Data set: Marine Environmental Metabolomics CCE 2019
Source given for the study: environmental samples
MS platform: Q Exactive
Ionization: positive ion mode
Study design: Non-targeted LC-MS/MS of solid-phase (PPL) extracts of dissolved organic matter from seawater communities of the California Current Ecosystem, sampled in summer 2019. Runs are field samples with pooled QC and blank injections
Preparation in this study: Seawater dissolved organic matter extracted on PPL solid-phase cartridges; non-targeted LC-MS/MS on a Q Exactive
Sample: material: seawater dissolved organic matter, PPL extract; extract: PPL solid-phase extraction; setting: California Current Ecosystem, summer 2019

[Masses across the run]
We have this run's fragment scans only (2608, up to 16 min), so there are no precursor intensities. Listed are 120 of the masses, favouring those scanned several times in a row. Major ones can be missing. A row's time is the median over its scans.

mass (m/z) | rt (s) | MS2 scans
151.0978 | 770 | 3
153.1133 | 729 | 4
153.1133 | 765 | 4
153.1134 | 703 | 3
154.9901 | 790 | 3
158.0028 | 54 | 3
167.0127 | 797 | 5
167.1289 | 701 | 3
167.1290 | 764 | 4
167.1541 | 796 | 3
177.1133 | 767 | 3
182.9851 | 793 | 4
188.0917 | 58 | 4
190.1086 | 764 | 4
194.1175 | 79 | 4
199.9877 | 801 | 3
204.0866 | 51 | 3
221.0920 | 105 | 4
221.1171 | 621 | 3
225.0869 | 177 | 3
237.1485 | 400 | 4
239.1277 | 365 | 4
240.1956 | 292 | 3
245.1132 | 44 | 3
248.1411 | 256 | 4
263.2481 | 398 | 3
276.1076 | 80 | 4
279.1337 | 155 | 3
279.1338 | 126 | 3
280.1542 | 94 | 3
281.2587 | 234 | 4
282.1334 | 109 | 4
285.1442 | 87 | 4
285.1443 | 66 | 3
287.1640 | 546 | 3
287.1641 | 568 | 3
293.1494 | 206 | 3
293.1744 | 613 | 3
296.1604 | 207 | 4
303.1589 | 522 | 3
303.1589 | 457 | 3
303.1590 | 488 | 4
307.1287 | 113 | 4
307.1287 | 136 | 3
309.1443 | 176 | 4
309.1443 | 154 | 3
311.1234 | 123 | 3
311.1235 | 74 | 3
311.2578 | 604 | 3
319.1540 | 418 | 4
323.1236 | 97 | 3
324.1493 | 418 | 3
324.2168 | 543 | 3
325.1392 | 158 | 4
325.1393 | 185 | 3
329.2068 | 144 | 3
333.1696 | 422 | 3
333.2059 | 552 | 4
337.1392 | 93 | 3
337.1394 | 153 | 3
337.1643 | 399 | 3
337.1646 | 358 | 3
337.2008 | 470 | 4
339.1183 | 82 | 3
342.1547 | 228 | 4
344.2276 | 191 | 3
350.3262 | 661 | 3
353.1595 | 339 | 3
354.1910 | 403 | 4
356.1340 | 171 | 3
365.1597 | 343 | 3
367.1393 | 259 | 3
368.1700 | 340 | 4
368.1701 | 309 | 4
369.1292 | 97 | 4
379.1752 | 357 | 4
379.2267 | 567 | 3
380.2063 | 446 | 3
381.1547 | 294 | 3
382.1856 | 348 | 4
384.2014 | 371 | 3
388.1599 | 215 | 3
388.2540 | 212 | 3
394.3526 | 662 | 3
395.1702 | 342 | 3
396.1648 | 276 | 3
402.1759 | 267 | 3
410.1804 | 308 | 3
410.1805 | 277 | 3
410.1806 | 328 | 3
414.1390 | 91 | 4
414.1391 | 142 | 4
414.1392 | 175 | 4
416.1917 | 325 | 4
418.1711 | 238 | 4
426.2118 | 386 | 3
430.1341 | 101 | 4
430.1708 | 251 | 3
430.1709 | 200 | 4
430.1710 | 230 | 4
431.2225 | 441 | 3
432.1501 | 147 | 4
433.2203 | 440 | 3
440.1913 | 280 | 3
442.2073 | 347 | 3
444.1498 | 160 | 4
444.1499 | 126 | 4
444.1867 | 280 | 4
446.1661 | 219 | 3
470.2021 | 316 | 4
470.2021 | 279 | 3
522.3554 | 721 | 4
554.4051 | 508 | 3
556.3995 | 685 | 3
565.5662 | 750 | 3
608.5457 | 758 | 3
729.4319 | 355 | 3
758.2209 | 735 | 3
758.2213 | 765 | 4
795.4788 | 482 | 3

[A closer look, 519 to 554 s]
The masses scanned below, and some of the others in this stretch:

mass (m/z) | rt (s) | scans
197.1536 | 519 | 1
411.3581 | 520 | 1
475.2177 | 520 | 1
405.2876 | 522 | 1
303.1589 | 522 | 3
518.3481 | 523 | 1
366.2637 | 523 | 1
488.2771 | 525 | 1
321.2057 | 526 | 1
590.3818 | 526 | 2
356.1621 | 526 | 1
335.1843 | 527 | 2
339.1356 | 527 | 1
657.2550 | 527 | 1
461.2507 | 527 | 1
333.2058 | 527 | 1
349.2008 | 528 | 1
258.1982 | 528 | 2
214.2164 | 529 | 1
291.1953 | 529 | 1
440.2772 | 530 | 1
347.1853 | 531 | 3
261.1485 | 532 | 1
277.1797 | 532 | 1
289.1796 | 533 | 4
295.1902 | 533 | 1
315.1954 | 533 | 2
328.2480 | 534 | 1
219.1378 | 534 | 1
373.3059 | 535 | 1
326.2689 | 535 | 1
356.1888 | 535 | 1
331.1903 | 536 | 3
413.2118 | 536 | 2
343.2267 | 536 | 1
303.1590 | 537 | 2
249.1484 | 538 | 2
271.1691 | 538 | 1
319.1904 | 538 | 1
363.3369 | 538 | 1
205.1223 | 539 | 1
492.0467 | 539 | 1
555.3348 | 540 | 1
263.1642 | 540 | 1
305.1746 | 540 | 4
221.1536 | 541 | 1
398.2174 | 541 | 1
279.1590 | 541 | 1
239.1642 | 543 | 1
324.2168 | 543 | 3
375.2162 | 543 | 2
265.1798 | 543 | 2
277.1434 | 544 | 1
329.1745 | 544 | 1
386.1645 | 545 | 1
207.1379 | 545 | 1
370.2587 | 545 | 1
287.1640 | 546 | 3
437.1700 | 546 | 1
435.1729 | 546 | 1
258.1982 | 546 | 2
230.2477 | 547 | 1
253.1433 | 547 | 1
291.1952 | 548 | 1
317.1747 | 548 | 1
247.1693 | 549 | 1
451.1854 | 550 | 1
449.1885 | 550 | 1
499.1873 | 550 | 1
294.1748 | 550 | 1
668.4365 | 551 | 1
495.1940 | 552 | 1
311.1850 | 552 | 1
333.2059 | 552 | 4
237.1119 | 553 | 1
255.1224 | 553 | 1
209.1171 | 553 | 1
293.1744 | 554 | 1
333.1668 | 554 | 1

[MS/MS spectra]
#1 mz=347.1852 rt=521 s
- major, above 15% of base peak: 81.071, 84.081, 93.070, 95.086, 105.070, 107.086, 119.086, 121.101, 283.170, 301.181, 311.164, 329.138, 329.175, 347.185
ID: Losses from the precursor: H2O to 329.175, 2 H2O to 311.164, CH2O2 to 301.181, CH2O2 + H2O to 283.170. Low-mass fragments fit 119.086 C9H11+, 107.086 C8H11+, 105.070 C8H9+, 95.086 C7H11+, 93.070 C7H9+, 84.081 C5H10N+, 81.071 C6H9+. Commonly read as 84.081 (lysine or pipecolate immonium), though other structures fit. No formula scored well. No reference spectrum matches.

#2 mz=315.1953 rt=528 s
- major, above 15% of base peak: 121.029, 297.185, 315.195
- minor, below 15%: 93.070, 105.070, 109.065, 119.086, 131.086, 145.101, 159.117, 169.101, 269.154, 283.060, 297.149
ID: Composition C20H27O3+; not identified further. Estimated probability 1.00.
Annotated peaks: 93.070 C7H9+; 105.070 C8H9+; 109.065 C7H9O+; 119.086 C9H11+; 121.029 C7H5O2+; 131.086 C10H11+; 159.117 C12H15+; 169.101 C13H13+; 269.154 C18H21O2+; 297.185 C20H25O2+; 315.195 precursor

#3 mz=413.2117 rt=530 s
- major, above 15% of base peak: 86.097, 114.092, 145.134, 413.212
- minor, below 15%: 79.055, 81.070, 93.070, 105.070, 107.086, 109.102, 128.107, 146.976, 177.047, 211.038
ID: Low-mass fragments fit 145.134 C7H17N2O+, 128.107 C7H14NO+, 114.092 C6H12NO+, 109.102 C8H13+, 107.086 C8H11+, 105.070 C8H9+, 93.070 C7H9+, 86.097 C5H12N+, 81.070 C6H9+, 79.055 C6H7+. Commonly read as 86.097 (leucine or isoleucine immonium), though other structures fit. No formula scored well. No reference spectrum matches.

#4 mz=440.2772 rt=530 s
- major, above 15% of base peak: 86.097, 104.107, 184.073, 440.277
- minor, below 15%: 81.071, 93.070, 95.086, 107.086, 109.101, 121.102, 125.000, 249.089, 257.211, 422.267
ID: Lipid: LPC 12:0 (C20H42NO7P, [M+H]+). Branching and the place of the chain on the backbone are not determined.
Annotated peaks: 81.071 C6H9+; 86.097 C5H12N+; 93.070 C7H9+; 95.086 C7H11+; 104.107 C5H14NO+; 107.086 C8H11+; 109.101 C8H13+; 125.000 C2H6O4P+; 184.073 C5H15NO4P+; 257.211 C15H29O3+; 422.267 C20H41NO6P+; 440.277 precursor

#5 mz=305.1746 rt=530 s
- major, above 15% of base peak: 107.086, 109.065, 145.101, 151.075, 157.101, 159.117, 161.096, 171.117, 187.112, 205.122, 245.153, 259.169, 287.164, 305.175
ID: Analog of parthenolide (C=C1C(=O)OC2C1CCC(C)=CCCC1(C)OC21); mass difference +56.0262, +C3H4O. That gives C18H24O4 ([M+H]+). The link is tentative.
Annotated peaks: 107.086 C8H11+; 109.065 C7H9O+; 151.075 C9H11O2+; 157.101 C12H13+; 159.117 C12H15+; 161.096 C11H13O+; 171.117 C13H15+; 187.112 C13H15O+; 245.153 C16H21O2+; 259.169 C17H23O2+; 287.164 C18H23O3+; 305.175 precursor

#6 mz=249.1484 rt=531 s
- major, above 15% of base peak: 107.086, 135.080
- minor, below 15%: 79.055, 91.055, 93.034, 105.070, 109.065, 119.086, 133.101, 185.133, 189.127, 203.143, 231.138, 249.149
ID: Composition C15H21O3+; not identified further. Estimated probability 1.00.
Annotated peaks: 93.034 C6H5O+; 105.070 C8H9+; 107.086 C8H11+; 135.080 C9H11O+; 249.149 precursor

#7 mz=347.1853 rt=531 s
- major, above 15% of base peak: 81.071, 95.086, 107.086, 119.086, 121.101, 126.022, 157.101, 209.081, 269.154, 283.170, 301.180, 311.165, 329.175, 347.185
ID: Composition C20H27O5+; not identified further. Estimated probability 1.00.
Annotated peaks: 81.071 C6H9+; 95.086 C7H11+; 107.086 C8H11+; 119.086 C9H11+; 157.101 C12H13+; 209.081 C11H13O4+; 269.154 C18H21O2+; 283.170 C19H23O2+; 301.180 C19H25O3+; 311.165 C20H23O3+; 329.175 C20H25O4+; 347.185 precursor

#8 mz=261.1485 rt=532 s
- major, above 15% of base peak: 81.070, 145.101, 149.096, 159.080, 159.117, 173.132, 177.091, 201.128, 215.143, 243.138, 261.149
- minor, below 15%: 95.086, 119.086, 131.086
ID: Composition C16H21O3+; not identified further. Estimated probability 1.00.
Annotated peaks: 81.070 C6H9+; 95.086 C7H11+; 119.086 C9H11+; 131.086 C10H11+; 149.096 C10H13O+; 159.080 C11H11O+; 159.117 C12H15+; 173.132 C13H17+; 177.091 C11H13O2+; 201.128 C14H17O+; 215.143 C15H19O+; 261.149 precursor

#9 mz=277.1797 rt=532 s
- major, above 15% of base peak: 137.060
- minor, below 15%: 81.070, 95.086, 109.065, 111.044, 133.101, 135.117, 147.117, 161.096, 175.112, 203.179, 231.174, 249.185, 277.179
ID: Composition C17H25O3+; not identified further. Estimated probability 1.00.
Annotated peaks: 81.070 C6H9+; 109.065 C7H9O+; 111.044 C6H7O2+; 135.117 C10H15+; 137.060 C8H9O2+; 147.117 C11H15+; 161.096 C11H13O+; 175.112 C12H15O+; 203.179 C15H23+; 231.174 C16H23O+; 249.185 C16H25O2+; 277.179 precursor

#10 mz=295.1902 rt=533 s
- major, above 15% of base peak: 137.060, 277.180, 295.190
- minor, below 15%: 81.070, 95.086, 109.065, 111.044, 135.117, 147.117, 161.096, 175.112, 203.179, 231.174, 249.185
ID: Likely formula C17H26O4 ([M+H]+, ion C17H27O4+). Estimated probability 0.85.
Annotated peaks: 81.070 C6H9+; 95.086 C7H11+; 109.065 C7H9O+; 111.044 C6H7O2+; 135.117 C10H15+; 137.060 C8H9O2+; 147.117 C11H15+; 161.096 C11H13O+; 175.112 C12H15O+; 203.179 C15H23+; 231.174 C16H23O+; 249.185 C16H25O2+; 277.180 C17H25O3+; 295.190 precursor

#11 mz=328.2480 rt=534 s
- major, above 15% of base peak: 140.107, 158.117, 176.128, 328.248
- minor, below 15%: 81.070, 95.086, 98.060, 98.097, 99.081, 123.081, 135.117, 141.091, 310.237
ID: Likely CC(C)CC1NC(=O)CCCCCCCC(C)OC(=O)CC1O or a close isomer (C18H33NO4, [M+H]+). Estimated probability 0.77.
Structure candidates for C18H33NO4 [M+H]+, most likely first: CC(C)CC1NC(=O)CCCCCCCC(C)OC(=O)CC1O: 0.32; not listed: 0.68
Annotated peaks: 81.070 C6H9+; 95.086 C7H11+; 99.081 C6H11O+; 123.081 C8H11O+; 140.107 C8H14NO+; 141.091 C8H13O2+; 158.117 C8H16NO2+; 176.128 C8H18NO3+; 328.248 precursor

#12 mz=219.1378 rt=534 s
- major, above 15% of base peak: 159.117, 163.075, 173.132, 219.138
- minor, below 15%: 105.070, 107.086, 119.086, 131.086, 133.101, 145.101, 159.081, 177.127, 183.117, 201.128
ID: Composition C14H19O2+; not identified further. Estimated probability 1.00.
Annotated peaks: 105.070 C8H9+; 107.086 C8H11+; 119.086 C9H11+; 131.086 C10H11+; 159.081 C11H11O+; 159.117 C12H15+; 163.075 C10H11O2+; 173.132 C13H17+; 177.127 C12H17O+; 183.117 C14H15+; 201.128 C14H17O+; 219.138 precursor

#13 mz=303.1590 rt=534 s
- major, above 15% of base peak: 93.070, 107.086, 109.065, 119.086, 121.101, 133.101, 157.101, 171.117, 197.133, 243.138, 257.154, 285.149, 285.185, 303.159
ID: Composition C18H23O4+; not identified further. Estimated probability 0.99.
Annotated peaks: 93.070 C7H9+; 107.086 C8H11+; 109.065 C7H9O+; 119.086 C9H11+; 157.101 C12H13+; 171.117 C13H15+; 197.133 C15H17+; 257.154 C17H21O2+; 285.149 C18H21O3+; 303.159 precursor

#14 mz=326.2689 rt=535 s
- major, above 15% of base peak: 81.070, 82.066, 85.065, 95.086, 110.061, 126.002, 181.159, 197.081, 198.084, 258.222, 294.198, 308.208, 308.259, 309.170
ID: Composition C19H36NO3+; not identified further. Estimated probability 0.99.
Annotated peaks: 81.070 C6H9+; 82.066 C5H8N+; 85.065 C5H9O+; 95.086 C7H11+; 110.061 C6H8NO+; 181.159 C12H21O+; 258.222 C18H28N+; 308.259 C19H34NO2+

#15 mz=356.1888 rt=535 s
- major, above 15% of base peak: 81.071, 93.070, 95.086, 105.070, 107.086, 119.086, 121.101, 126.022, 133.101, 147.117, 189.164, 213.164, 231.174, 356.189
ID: Ion formula probably C18H30NO4S+. Estimated probability 0.81.
Annotated peaks: 81.071 C6H9+; 93.070 C7H9+; 95.086 C7H11+; 105.070 C8H9+; 107.086 C8H11+; 119.086 C9H11+; 126.022 C2H8NO3S+; 147.117 C11H15+; 189.164 C14H21+; 213.164 C16H21+; 231.174 C16H23O+; 356.189 precursor

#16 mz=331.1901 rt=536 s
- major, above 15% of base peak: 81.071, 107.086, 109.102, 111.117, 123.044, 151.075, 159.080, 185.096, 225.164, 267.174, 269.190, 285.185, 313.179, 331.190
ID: Composition C20H27O4+; not identified further. Estimated probability 1.00.
Annotated peaks: 81.071 C6H9+; 107.086 C8H11+; 109.102 C8H13+; 111.117 C8H15+; 123.044 C7H7O2+; 151.075 C9H11O2+; 159.080 C11H11O+; 185.096 C13H13O+; 225.164 C17H21+; 267.174 C19H23O+; 269.190 C19H25O+; 285.185 C19H25O2+; 331.190 precursor

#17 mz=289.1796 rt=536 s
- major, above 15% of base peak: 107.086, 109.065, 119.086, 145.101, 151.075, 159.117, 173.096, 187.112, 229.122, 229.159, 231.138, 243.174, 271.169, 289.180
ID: Composition C18H25O3+; not identified further. Estimated probability 1.00.
Annotated peaks: 107.086 C8H11+; 109.065 C7H9O+; 119.086 C9H11+; 151.075 C9H11O2+; 159.117 C12H15+; 173.096 C12H13O+; 187.112 C13H15O+; 229.122 C15H17O2+; 229.159 C16H21O+; 231.138 C15H19O2+; 243.174 C17H23O+; 271.169 C18H23O2+; 289.180 precursor

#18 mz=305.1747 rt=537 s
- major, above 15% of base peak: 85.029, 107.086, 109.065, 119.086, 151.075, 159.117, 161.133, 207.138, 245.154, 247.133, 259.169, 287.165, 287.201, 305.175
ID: Composition C18H25O4+; not identified further. Estimated probability 1.00.
Annotated peaks: 85.029 C4H5O2+; 107.086 C8H11+; 109.065 C7H9O+; 119.086 C9H11+; 151.075 C9H11O2+; 159.117 C12H15+; 161.133 C12H17+; 207.138 C13H19O2+; 245.154 C16H21O2+; 247.133 C15H19O3+; 259.169 C17H23O2+; 287.165 C18H23O3+; 305.175 precursor

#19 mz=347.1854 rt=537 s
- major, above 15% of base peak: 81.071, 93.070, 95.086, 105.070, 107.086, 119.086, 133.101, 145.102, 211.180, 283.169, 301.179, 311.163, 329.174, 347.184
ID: Composition C20H27O5+; not identified further. Estimated probability 1.00.
Annotated peaks: 81.071 C6H9+; 93.070 C7H9+; 95.086 C7H11+; 105.070 C8H9+; 107.086 C8H11+; 119.086 C9H11+; 283.169 C19H23O2+; 347.184 precursor

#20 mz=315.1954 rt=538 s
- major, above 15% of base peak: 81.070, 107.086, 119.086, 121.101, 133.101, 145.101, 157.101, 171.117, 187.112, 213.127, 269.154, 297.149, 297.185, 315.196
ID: Composition C20H27O3+; not identified further. Estimated probability 1.00.
Annotated peaks: 81.070 C6H9+; 107.086 C8H11+; 119.086 C9H11+; 157.101 C12H13+; 171.117 C13H15+; 187.112 C13H15O+; 213.127 C15H17O+; 269.154 C18H21O2+; 297.185 C20H25O2+; 315.196 precursor

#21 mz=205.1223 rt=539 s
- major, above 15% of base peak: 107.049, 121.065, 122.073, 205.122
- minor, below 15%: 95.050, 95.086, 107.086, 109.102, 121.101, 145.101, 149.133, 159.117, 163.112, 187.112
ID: Composition C13H17O2+; not identified further. Estimated probability 1.00.
Annotated peaks: 95.050 C6H7O+; 95.086 C7H11+; 107.049 C7H7O+; 107.086 C8H11+; 109.102 C8H13+; 121.065 C8H9O+; 122.073 C8H10O+•; 149.133 C11H17+; 159.117 C12H15+; 163.112 C11H15O+; 187.112 C13H15O+; 205.122 precursor

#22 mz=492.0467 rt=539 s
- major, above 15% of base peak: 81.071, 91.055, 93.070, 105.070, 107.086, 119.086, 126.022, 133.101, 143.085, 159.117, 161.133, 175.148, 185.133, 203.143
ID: Low-mass fragments fit 161.133 C12H17+, 159.117 C12H15+, 143.085 C11H11+, 119.086 C9H11+, 107.086 C8H11+, 105.070 C8H9+, 93.070 C7H9+, 91.055 C7H7+. Commonly read as 91.055 (benzyl or tropylium), though other structures fit. No formula scored well. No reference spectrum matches.

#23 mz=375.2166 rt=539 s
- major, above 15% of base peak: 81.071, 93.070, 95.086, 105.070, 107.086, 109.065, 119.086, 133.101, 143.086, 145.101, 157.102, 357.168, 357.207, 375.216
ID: Composition C22H31O5+; not identified further. Estimated probability 1.00.
Annotated peaks: 81.071 C6H9+; 93.070 C7H9+; 95.086 C7H11+; 105.070 C8H9+; 107.086 C8H11+; 109.065 C7H9O+; 119.086 C9H11+; 143.086 C11H11+; 157.102 C12H13+; 357.207 C22H29O4+; 375.216 precursor

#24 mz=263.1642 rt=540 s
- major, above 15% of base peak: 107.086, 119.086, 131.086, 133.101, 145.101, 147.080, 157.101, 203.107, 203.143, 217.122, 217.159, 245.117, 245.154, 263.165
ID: Composition C16H23O3+; not identified further. Estimated probability 1.00.
Annotated peaks: 107.086 C8H11+; 119.086 C9H11+; 131.086 C10H11+; 147.080 C10H11O+; 157.101 C12H13+; 203.107 C13H15O2+; 203.143 C14H19O+; 217.159 C15H21O+; 245.154 C16H21O2+; 263.165 precursor

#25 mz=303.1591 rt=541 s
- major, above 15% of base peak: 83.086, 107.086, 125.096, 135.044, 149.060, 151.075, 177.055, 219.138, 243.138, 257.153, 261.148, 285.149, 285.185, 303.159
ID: Composition C18H23O4+; not identified further. Estimated probability 0.99.
Annotated peaks: 83.086 C6H11+; 107.086 C8H11+; 125.096 C8H13O+; 135.044 C8H7O2+; 149.060 C9H9O2+; 151.075 C9H11O2+; 177.055 C10H9O3+; 219.138 C14H19O2+; 243.138 C16H19O2+; 261.148 C16H21O3+; 285.149 C18H21O3+; 303.159 precursor

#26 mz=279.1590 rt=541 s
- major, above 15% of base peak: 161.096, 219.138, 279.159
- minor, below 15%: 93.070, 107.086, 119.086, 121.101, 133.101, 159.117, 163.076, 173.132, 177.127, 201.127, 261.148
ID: Level 3: related to the [M+H]+ ion of a known compound, CC(C(=O)O)=C1CCC2(C)CCC(=O)C(C)C2C1=O, with +CH2 (+14.0157 Da). Formula C16H22O4, [M+H]+. The scaffold is a hypothesis.
Annotated peaks: 93.070 C7H9+; 107.086 C8H11+; 119.086 C9H11+; 159.117 C12H15+; 161.096 C11H13O+; 173.132 C13H17+; 177.127 C12H17O+; 201.127 C14H17O+; 219.138 C14H19O2+; 279.159 precursor

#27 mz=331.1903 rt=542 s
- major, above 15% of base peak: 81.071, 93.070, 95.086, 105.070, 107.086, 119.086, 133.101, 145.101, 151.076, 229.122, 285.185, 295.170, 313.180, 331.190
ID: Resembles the [M+H-H2O]+ spectrum of a known compound (CC1(C(=O)O)CCCC2(C)C1CCC13CC(CCC21)C1(CO)OC31, m/z 317.2111); the precursor differs by +O -H2. That gives C20H27O4+. The scaffold is a hypothesis.
Annotated peaks: 81.071 C6H9+; 93.070 C7H9+; 95.086 C7H11+; 105.070 C8H9+; 107.086 C8H11+; 119.086 C9H11+; 285.185 C19H25O2+; 295.170 C20H23O2+; 313.180 C20H25O3+; 331.190 precursor

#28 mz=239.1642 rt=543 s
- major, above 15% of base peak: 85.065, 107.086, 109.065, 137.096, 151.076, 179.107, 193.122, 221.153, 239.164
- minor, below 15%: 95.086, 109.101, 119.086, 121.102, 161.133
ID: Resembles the [M+H-H2O]+ spectrum of 5-hydroxyculmorin (CC1(C)C(O)CCC2(C)C3C(O)CC2(C)C(O)C31, m/z 237.1849); the precursor differs by +O -CH2. Ion formula C14H23O3+. The formula is firmer than the structure.
Annotated peaks: 85.065 C5H9O+; 95.086 C7H11+; 107.086 C8H11+; 109.065 C7H9O+; 109.101 C8H13+; 119.086 C9H11+; 137.096 C9H13O+; 151.076 C9H11O2+; 161.133 C12H17+; 179.107 C11H15O2+; 221.153 C14H21O2+; 239.164 precursor

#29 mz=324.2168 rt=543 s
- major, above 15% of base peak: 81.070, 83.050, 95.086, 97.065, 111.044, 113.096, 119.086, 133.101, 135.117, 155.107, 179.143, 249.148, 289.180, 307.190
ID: Composition C18H30NO4+; not identified further. Estimated probability 1.00.
Annotated peaks: 81.070 C6H9+; 83.050 C5H7O+; 95.086 C7H11+; 97.065 C6H9O+; 111.044 C6H7O2+; 113.096 C7H13O+; 119.086 C9H11+; 135.117 C10H15+; 155.107 C9H15O2+; 179.143 C12H19O+; 289.180 C18H25O3+; 307.190 C18H27O4+

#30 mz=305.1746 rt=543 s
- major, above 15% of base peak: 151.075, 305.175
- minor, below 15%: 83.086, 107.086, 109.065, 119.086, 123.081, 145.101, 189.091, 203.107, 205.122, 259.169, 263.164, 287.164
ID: Composition C18H25O4+; not identified further. Estimated probability 1.00.
Annotated peaks: 83.086 C6H11+; 107.086 C8H11+; 109.065 C7H9O+; 119.086 C9H11+; 123.081 C8H11O+; 151.075 C9H11O2+; 189.091 C12H13O2+; 203.107 C13H15O2+; 205.122 C13H17O2+; 259.169 C17H23O2+; 263.164 C16H23O3+; 287.164 C18H23O3+; 305.175 precursor

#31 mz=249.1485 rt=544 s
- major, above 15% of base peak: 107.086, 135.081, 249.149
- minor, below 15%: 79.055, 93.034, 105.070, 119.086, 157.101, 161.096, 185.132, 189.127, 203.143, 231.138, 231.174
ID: Composition C15H21O3+; not identified further. Estimated probability 1.00.
Annotated peaks: 79.055 C6H7+; 93.034 C6H5O+; 105.070 C8H9+; 107.086 C8H11+; 119.086 C9H11+; 135.081 C9H11O+; 157.101 C12H13+; 161.096 C11H13O+; 185.132 C14H17+; 189.127 C13H17O+; 203.143 C14H19O+; 231.138 C15H19O2+; 249.149 precursor

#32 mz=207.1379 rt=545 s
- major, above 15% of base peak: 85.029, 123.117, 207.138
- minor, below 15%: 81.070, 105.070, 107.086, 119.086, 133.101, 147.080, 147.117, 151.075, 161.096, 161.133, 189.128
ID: Composition C13H19O2+; not identified further. Estimated probability 1.00.
Annotated peaks: 81.070 C6H9+; 85.029 C4H5O2+; 119.086 C9H11+; 123.117 C9H15+; 147.117 C11H15+; 151.075 C9H11O2+; 207.138 precursor

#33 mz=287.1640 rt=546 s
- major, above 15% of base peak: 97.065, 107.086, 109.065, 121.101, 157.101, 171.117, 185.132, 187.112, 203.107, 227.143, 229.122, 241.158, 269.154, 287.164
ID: Composition C18H23O3+; not identified further. Estimated probability 1.00.
Annotated peaks: 97.065 C6H9O+; 107.086 C8H11+; 109.065 C7H9O+; 157.101 C12H13+; 171.117 C13H15+; 185.132 C14H17+; 187.112 C13H15O+; 203.107 C13H15O2+; 227.143 C16H19O+; 229.122 C15H17O2+; 269.154 C18H21O2+; 287.164 precursor

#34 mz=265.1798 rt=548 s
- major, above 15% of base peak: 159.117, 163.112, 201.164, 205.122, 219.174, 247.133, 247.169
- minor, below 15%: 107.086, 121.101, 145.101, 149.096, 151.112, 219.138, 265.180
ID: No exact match. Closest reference: parthenolide, C=C1C(=O)OC2C1CCC(C)=CCCC1(C)OC21 ([M+H]+ 249.1485), shifted by +16.0313 (+CH4). Ion C16H25O3+, neutral C16H24O3. The formula is firmer than the structure.
Annotated peaks: 107.086 C8H11+; 149.096 C10H13O+; 159.117 C12H15+; 163.112 C11H15O+; 201.164 C15H21+; 205.122 C13H17O2+; 219.138 C14H19O2+; 219.174 C15H23O+; 247.169 C16H23O2+; 265.180 precursor

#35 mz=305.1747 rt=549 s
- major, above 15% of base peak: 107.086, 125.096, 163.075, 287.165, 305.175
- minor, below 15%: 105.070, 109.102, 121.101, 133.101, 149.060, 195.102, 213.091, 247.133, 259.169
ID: Composition C18H25O4+; not identified further. Estimated probability 1.00.
Annotated peaks: 105.070 C8H9+; 107.086 C8H11+; 109.102 C8H13+; 125.096 C8H13O+; 149.060 C9H9O2+; 163.075 C10H11O2+; 195.102 C11H15O3+; 247.133 C15H19O3+; 259.169 C17H23O2+; 287.165 C18H23O3+; 305.175 precursor

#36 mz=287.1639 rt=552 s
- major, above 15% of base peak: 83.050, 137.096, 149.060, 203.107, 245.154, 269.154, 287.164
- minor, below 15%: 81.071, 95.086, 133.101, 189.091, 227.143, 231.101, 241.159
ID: Composition C18H23O3+; not identified further. Estimated probability 1.00.
Annotated peaks: 81.071 C6H9+; 83.050 C5H7O+; 95.086 C7H11+; 137.096 C9H13O+; 149.060 C9H9O2+; 189.091 C12H13O2+; 203.107 C13H15O2+; 227.143 C16H19O+; 231.101 C14H15O3+; 241.159 C17H21O+; 245.154 C16H21O2+; 269.154 C18H21O2+; 287.164 precursor

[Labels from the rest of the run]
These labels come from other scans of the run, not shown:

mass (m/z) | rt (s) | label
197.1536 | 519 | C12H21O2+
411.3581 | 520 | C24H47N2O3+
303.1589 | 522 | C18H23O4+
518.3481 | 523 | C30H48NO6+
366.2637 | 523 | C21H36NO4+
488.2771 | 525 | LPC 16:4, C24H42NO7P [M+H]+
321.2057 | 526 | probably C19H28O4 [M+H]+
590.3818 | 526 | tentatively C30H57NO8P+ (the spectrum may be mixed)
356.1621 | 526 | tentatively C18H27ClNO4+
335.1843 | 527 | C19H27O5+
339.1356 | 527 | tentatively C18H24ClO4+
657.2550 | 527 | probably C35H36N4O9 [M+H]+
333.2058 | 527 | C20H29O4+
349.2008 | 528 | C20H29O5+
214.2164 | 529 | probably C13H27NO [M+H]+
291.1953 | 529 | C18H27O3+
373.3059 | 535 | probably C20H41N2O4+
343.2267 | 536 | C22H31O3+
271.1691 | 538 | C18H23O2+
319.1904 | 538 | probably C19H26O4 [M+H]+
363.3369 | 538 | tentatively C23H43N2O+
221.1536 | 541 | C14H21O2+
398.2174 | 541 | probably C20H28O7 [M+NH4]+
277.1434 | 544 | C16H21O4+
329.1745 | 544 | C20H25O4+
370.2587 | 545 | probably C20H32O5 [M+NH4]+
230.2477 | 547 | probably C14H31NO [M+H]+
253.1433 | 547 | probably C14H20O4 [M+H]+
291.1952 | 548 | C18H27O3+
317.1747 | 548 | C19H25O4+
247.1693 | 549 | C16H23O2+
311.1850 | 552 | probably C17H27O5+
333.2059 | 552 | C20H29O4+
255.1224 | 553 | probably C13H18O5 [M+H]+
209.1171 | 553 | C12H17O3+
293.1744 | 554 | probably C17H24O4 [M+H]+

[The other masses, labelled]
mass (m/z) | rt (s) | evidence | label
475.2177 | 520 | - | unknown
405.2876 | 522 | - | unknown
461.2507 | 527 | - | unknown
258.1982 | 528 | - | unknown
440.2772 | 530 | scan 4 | LPC 12:0, C20H42NO7P [M+H]+
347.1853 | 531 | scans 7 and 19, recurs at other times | C20H27O5+ (perhaps background, or a peak's tail)
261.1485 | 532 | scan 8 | C16H21O3+
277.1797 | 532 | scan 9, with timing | probably [M+H-H2O]+ of the molecule that gives 295.1902 (C17H26O4)
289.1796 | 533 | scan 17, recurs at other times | C18H25O3+ (perhaps background, or a peak's tail)
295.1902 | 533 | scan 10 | probably C17H26O4 [M+H]+
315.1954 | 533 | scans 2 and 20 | C20H27O3+
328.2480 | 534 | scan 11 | likely CC(C)CC1NC(=O)CCCCCCCC(C)OC(=O)CC1O or an isomer, C18H33NO4 [M+H]+
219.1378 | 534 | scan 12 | C14H19O2+
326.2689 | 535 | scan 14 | C19H36NO3+
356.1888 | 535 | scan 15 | tentatively C18H30NO4S+
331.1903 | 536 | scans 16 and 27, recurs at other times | C20H27O4+ (perhaps background, or a peak's tail)
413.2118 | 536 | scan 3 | unknown
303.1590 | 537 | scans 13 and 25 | C18H23O4+
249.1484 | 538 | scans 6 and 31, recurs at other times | C15H21O3+ (perhaps background, or a peak's tail)
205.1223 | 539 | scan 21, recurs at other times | C13H17O2+ (perhaps background, or a peak's tail)
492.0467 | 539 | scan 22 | unknown
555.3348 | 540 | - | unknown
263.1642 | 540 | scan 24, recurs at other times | C16H23O3+ (perhaps background, or a peak's tail)
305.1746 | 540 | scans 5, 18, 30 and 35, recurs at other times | probably C18H24O4 [M+H]+ (perhaps background, or a peak's tail)
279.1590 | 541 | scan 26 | probably C16H22O4 [M+H]+
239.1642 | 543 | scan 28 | C14H23O3+
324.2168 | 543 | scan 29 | C18H30NO4+
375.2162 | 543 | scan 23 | C22H31O5+
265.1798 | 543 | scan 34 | probably C16H24O3 [M+H]+
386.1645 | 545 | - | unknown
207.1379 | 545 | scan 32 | C13H19O2+
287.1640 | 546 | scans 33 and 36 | C18H23O3+
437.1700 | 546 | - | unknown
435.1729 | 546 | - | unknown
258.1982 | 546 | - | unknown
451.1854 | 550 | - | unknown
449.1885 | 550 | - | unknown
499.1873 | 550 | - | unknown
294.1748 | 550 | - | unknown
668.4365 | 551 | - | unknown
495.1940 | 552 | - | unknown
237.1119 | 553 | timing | probably [M+H-H2O]+ of the molecule that gives 255.1224 (C13H18O5)
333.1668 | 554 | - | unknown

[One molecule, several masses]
- At 533 s, 2 masses probably come from one molecule, C17H26O4: 295.1902 [M+H]+ and 277.1797 [M+H-H2O]+.
- At 553 s, 2 masses probably come from one molecule, C13H18O5: 255.1224 [M+H]+ and 237.1119 [M+H-H2O]+.